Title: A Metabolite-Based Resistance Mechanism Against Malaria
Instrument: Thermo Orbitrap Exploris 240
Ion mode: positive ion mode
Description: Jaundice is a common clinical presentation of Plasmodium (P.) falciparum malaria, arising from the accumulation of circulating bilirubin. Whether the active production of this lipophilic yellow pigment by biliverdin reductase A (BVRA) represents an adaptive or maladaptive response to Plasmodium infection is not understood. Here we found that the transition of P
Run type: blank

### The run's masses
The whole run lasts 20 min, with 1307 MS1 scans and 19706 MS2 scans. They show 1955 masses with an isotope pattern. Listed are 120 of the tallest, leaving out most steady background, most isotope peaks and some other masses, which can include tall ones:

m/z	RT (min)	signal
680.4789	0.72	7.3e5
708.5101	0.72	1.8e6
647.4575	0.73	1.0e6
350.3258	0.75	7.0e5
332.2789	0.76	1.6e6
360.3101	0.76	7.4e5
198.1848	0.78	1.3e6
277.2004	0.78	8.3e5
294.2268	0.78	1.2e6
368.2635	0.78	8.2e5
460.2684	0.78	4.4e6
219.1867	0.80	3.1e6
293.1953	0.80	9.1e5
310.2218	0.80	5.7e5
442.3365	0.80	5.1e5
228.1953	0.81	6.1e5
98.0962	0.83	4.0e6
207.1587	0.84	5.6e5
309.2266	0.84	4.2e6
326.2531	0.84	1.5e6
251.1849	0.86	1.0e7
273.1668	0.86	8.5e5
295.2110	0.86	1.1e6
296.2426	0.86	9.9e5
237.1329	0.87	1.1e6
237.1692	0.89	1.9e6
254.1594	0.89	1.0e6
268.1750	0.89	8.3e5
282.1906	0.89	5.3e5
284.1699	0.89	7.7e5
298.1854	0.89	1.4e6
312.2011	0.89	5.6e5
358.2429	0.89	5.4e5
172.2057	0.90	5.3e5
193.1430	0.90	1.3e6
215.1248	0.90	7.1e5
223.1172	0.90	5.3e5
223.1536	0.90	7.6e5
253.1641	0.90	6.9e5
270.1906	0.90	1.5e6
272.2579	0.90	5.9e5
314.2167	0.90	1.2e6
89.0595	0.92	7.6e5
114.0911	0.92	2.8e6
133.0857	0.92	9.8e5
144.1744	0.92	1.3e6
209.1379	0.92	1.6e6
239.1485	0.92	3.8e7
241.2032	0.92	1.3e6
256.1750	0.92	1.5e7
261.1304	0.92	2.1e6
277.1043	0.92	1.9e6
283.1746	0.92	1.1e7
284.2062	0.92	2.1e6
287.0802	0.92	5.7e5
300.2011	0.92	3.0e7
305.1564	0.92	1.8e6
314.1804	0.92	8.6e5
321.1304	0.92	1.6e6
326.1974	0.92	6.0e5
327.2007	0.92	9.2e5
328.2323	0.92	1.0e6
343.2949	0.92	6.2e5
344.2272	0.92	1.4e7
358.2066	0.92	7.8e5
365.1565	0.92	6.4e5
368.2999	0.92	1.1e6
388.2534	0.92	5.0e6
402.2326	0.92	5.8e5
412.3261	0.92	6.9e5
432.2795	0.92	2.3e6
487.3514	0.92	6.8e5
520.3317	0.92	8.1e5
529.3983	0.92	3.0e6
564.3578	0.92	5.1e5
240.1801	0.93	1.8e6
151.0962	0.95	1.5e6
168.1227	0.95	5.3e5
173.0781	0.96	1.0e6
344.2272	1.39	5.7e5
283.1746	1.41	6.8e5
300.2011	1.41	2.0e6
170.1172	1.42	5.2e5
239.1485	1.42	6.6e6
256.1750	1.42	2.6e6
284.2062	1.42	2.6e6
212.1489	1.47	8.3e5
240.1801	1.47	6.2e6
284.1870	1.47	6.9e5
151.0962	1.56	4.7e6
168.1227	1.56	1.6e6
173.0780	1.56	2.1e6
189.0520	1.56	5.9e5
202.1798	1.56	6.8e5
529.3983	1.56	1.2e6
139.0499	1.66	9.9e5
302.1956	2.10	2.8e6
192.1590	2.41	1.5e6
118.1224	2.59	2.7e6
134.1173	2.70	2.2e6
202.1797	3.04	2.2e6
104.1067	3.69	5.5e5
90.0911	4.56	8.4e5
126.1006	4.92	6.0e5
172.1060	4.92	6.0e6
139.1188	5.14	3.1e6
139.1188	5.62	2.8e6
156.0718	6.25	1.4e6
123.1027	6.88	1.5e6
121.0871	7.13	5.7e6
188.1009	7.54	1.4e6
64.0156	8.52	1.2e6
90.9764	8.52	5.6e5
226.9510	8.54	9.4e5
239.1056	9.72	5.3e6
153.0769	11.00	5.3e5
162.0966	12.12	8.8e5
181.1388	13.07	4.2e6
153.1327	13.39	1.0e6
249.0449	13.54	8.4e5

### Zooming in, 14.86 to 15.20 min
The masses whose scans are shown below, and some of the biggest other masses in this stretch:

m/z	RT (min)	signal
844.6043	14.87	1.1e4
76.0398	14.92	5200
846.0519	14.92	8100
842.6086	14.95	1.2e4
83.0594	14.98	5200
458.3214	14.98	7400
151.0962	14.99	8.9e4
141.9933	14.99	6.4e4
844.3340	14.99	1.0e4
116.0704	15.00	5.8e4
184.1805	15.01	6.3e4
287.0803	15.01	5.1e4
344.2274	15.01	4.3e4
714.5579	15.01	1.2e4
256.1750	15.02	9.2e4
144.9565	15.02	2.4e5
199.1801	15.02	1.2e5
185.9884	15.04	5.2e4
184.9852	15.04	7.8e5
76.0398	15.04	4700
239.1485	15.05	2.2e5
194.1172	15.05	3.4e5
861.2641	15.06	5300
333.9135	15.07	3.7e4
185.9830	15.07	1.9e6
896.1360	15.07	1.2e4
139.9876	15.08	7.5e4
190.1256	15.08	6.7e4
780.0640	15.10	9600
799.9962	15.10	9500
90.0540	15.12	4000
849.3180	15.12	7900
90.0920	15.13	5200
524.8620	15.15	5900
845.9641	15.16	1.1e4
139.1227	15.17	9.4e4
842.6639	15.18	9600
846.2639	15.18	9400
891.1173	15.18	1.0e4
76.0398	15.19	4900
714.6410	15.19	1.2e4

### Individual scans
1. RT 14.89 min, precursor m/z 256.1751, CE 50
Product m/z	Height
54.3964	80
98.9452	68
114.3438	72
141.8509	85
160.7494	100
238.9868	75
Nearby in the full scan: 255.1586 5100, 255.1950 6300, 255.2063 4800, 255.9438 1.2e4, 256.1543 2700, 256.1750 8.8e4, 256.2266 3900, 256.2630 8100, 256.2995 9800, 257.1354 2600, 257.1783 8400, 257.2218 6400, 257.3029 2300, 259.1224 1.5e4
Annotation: Ion formula C10H26NO6+; adduct and structure open. This ion alone may not settle the call. Much of the strong signal is not assigned to this ion.

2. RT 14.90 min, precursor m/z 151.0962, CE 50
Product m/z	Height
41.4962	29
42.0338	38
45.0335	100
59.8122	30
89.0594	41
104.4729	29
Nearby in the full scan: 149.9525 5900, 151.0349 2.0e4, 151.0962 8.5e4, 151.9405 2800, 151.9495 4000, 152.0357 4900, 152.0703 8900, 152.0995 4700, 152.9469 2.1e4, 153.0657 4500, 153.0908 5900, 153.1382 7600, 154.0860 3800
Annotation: Tentatively Triethylene glycol, OCCOCCOCCO or a related isomer (C6H14O4, [M+H]+). (p = 0.52).
Fragment ions: 89.0594 = C4H9O2+ loss of C2H6O2; 45.0335 = C2H5O+ loss of C4H10O3
Possible structures for C6H14O4 [M+H]+ (probability): 0.45 Triethylene glycol, OCCOCCOCCO; 0.55 something else

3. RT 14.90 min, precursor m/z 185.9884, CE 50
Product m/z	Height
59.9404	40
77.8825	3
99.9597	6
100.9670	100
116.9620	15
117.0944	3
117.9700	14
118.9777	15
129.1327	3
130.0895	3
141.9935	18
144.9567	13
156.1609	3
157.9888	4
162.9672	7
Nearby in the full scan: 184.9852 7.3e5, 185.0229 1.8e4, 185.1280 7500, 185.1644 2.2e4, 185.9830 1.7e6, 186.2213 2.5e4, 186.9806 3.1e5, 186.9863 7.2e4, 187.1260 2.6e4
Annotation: Likely inorganic or metal-containing ion. (p = 0.80) The spectrum may be mixed.

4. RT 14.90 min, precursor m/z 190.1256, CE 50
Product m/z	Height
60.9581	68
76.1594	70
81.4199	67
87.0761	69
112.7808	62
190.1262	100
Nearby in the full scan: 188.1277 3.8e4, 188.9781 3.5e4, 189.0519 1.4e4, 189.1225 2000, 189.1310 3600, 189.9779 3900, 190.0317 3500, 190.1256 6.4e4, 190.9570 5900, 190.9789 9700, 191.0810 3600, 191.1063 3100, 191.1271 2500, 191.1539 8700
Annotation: Ion formula C9H20NOS+; adduct and structure open. A better scan would help confirm this. Much of the strong signal is not assigned to this ion.

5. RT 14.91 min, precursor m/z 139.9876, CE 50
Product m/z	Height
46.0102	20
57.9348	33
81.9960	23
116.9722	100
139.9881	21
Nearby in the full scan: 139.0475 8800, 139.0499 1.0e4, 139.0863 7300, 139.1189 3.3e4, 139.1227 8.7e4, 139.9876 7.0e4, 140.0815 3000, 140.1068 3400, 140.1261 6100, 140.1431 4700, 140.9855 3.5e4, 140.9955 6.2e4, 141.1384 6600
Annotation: Likely inorganic or metal-containing ion. (p = 0.65)

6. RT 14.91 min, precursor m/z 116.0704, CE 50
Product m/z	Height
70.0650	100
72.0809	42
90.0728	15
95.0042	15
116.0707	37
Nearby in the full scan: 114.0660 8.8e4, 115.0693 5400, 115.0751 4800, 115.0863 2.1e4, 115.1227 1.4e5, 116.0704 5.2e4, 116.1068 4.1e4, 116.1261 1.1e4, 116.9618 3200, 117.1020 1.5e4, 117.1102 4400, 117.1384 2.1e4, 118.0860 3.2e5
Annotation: Likely formula C5H9NO2 ([M+H]+, ion C5H10NO2+). (p = 0.73) The spectrum may be mixed.
Fragment ions: 116.0707 = C5H10NO2+ precursor; 72.0809 = C4H10N+ loss of CO2; 70.0650 = C4H8N+ loss of CH2O2
Possible structures for C5H9NO2 [M+H]+ (probability): 0.26 Proline, O=C(O)C1CCCN1; 0.03 3-amino-4,4-dimethyloxetan-2-one, CC1(C)OC(=O)C1N; 0.03 Allylglycine, C=CCC(N)C(=O)O; 0.68 something else

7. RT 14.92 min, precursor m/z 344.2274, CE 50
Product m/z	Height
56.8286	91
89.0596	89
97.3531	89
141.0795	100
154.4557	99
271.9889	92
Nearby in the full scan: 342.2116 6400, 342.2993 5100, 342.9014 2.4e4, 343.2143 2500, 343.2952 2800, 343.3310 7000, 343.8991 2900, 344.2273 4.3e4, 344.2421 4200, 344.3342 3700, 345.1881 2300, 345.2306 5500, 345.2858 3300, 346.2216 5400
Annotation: Ion formula probably C14H34NO8+. Much of the strong signal is not assigned to this ion.

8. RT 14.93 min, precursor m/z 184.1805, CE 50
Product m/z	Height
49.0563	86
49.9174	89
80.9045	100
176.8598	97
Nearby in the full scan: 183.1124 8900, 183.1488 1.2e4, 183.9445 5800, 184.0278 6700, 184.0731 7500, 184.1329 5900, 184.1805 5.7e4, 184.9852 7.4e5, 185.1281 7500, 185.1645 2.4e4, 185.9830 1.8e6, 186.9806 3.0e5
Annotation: Ion formula probably C10H22N3+. A better scan would help confirm this. Much of the strong signal is not assigned to this ion.

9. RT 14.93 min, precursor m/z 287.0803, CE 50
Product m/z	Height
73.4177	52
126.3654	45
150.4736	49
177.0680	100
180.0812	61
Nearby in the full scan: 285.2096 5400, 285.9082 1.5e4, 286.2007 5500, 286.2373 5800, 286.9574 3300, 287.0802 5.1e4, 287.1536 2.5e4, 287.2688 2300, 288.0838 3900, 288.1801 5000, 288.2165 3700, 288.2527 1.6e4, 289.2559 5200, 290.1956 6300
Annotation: Ion formula probably C9H21O6P2+. A better scan would help confirm this.

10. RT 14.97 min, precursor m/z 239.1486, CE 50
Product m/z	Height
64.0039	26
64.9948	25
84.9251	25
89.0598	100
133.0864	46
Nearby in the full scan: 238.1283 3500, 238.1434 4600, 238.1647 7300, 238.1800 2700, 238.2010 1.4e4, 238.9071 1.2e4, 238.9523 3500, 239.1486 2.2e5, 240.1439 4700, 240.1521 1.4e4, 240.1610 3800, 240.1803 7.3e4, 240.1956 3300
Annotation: Likely formula C10H22O6 ([M+H]+, ion C10H23O6+). (p = 0.89).
Fragment ions: 133.0864 = C6H13O3+ loss of C4H10O3; 89.0598 = C4H9O2+ loss of C6H14O4
Possible structures for C10H22O6 [M+H]+ (probability): 0.38 pentaethylene glycol, OCCOCCOCCOCCOCCO; 0.62 something else

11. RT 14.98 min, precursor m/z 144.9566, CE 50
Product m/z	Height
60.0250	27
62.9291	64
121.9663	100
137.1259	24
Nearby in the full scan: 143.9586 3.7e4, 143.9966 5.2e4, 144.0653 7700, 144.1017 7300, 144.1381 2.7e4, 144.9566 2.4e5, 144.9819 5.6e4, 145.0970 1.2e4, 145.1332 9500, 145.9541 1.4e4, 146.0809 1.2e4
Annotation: Likely inorganic or metal-containing ion. (p = 0.65)

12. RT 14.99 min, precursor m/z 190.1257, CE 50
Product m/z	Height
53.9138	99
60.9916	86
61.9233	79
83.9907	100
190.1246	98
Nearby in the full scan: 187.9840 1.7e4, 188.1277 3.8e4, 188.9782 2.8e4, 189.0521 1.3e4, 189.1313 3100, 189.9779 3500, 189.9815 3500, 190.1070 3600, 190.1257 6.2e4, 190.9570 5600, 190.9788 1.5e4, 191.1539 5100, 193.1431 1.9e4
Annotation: Ion formula C9H20NOS+; adduct and structure open. A better scan would help confirm this. Much of the strong signal is not assigned to this ion.

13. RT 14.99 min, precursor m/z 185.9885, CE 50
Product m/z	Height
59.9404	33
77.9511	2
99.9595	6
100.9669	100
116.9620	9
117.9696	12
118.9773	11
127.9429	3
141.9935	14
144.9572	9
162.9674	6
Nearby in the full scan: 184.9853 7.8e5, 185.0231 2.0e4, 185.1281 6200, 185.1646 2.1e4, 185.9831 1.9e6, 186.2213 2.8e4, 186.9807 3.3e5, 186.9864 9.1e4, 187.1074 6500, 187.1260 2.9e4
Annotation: Likely inorganic or metal-containing ion. (p = 0.80) The spectrum may be mixed.

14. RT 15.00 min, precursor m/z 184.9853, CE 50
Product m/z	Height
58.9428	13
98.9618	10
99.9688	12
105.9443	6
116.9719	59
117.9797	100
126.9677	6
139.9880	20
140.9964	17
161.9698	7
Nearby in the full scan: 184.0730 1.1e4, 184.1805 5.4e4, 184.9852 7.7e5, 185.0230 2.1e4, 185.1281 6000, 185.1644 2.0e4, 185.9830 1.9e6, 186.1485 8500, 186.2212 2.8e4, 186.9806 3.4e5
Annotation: Likely inorganic or metal-containing ion. (p = 0.80)

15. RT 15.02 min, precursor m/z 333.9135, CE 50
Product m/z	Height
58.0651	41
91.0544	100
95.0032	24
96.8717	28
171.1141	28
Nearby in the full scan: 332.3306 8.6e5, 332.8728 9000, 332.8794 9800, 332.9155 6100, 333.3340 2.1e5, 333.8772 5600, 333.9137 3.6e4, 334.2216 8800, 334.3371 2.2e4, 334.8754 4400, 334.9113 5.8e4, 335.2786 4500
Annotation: Unassigned. The spectrum may be mixed.

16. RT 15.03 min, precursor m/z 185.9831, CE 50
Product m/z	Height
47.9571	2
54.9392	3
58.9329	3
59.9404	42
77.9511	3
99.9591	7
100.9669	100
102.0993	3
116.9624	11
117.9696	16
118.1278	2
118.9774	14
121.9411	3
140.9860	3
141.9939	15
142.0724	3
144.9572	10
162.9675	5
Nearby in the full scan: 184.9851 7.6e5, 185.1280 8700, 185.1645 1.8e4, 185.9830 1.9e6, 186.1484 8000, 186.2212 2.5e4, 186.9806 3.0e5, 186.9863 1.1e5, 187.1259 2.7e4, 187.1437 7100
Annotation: Likely inorganic or metal-containing ion. (p = 0.80)

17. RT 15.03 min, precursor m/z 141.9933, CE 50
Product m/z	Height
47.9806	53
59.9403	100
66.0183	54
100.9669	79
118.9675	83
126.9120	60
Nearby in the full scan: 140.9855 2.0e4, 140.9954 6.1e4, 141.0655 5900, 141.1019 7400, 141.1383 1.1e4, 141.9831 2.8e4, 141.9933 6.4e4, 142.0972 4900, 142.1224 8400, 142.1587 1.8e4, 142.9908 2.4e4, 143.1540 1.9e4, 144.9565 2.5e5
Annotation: Likely inorganic or metal-containing ion. A better scan would help confirm this. (p = 0.78) The spectrum may be mixed.

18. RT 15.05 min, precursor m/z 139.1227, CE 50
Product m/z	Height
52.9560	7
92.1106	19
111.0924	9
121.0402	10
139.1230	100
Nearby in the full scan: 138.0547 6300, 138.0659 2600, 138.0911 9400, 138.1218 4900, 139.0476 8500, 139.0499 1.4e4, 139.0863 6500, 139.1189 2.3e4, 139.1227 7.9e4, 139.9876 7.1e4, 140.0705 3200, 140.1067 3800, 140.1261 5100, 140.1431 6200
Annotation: Ion formula C8H15N2+; adduct and structure open. A better scan would help confirm this.

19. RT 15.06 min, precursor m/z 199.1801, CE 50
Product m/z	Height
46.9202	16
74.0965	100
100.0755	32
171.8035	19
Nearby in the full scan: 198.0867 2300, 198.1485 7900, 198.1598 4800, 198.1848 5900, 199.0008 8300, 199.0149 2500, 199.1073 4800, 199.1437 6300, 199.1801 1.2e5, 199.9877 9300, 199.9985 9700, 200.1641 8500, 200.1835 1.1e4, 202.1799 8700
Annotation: Likely formula C11H22N2O ([M+H]+, ion C11H23N2O+). (p = 0.88). Class: Organic carbonic acids and derivatives.
Fragment ions: 100.0755 = C5H10NO+ loss of C6H13N; 74.0965 = C4H12N+ loss of C7H11NO
Possible structures for C11H22N2O [M+H]+ (probability): 0.26 3-cyclohexyl-1,1-diethylurea, CCN(CC)C(=O)NC1CCCCC1; 0.74 something else

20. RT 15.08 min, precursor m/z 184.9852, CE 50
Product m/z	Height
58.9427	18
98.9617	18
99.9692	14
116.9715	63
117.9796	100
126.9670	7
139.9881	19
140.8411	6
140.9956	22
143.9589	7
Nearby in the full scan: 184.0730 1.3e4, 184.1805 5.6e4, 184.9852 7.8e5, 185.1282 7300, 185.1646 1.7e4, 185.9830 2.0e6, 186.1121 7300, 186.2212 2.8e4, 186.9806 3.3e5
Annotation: Likely inorganic or metal-containing ion. (p = 0.80)

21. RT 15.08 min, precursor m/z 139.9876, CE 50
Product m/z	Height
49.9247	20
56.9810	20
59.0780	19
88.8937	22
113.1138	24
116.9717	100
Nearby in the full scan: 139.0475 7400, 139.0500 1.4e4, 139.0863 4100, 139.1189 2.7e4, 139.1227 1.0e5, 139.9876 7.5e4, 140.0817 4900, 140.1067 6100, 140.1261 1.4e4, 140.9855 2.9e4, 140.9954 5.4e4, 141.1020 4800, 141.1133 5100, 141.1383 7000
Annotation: Likely inorganic or metal-containing ion. (p = 0.65)

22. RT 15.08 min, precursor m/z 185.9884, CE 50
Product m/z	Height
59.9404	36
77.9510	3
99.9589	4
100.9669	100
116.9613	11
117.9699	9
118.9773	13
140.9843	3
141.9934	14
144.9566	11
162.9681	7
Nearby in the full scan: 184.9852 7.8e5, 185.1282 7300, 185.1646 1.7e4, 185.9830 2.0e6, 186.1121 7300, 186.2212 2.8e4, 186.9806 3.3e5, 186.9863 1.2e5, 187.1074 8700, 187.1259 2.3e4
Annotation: Likely inorganic or metal-containing ion. (p = 0.80) The spectrum may be mixed.

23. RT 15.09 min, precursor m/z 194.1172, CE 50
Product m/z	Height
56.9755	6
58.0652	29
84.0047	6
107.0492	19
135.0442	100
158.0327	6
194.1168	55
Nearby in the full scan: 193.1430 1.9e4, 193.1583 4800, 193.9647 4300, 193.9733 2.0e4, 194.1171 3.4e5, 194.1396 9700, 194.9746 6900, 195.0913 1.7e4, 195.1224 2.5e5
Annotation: Neutral losses: C3H9N to 135.0442.

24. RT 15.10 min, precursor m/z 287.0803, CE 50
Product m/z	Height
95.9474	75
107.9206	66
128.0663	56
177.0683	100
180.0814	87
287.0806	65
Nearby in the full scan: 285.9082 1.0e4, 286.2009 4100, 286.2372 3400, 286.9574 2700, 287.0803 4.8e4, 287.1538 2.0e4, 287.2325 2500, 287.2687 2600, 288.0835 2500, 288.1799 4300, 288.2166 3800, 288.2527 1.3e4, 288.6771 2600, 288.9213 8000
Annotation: Ion formula probably C9H21O6P2+. A better scan would help confirm this.

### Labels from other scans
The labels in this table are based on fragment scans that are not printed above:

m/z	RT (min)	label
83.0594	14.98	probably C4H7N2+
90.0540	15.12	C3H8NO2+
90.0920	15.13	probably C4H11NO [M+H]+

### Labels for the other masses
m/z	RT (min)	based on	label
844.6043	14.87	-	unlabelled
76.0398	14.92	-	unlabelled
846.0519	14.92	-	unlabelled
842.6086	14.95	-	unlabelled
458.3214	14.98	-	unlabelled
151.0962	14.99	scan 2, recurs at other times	tentatively Triethylene glycol or an isomer, C6H14O4 [M+H]+, usually a lab contaminant (perhaps background, or a peak's tail)
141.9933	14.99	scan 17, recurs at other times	probably an inorganic or metal-containing ion (perhaps background, or a peak's tail)
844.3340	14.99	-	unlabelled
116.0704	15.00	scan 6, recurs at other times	probably C5H9NO2 [M+H]+ (the spectrum may be mixed) (perhaps background, or a peak's tail)
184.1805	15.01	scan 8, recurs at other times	tentatively C10H22N3+ (the spectrum may be mixed) (perhaps background, or a peak's tail)
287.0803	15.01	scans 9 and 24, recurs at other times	tentatively C9H21O6P2+ (perhaps background, or a peak's tail)
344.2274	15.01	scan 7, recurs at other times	tentatively C14H34NO8+ (the spectrum may be mixed) (perhaps background, or a peak's tail)
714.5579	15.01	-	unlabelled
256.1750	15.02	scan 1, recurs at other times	probably C10H26NO6+ (the spectrum may be mixed) (perhaps background, or a peak's tail)
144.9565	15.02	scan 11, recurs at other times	probably an inorganic or metal-containing ion (perhaps background, or a peak's tail)
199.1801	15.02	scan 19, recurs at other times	probably C11H22N2O [M+H]+ (perhaps background, or a peak's tail)
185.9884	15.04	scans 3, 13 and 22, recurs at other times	probably an inorganic or metal-containing ion (perhaps background, or a peak's tail)
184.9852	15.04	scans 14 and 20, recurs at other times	probably an inorganic or metal-containing ion (perhaps background, or a peak's tail)
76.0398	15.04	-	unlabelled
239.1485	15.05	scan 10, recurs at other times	probably C10H22O6 [M+H]+ (perhaps background, or a peak's tail)
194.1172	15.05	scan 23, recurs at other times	unlabelled (perhaps background, or a peak's tail)
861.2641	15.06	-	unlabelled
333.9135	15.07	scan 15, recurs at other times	unlabelled (perhaps background, or a peak's tail)
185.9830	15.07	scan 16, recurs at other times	probably an inorganic or metal-containing ion (perhaps background, or a peak's tail)
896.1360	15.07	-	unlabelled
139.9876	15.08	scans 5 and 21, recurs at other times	probably an inorganic or metal-containing ion (perhaps background, or a peak's tail)
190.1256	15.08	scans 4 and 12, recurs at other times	probably C9H20NOS+ (the spectrum may be mixed) (perhaps background, or a peak's tail)
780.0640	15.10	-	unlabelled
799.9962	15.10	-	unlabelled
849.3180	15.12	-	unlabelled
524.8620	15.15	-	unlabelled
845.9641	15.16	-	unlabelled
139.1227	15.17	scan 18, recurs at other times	probably C8H15N2+ (perhaps background, or a peak's tail)
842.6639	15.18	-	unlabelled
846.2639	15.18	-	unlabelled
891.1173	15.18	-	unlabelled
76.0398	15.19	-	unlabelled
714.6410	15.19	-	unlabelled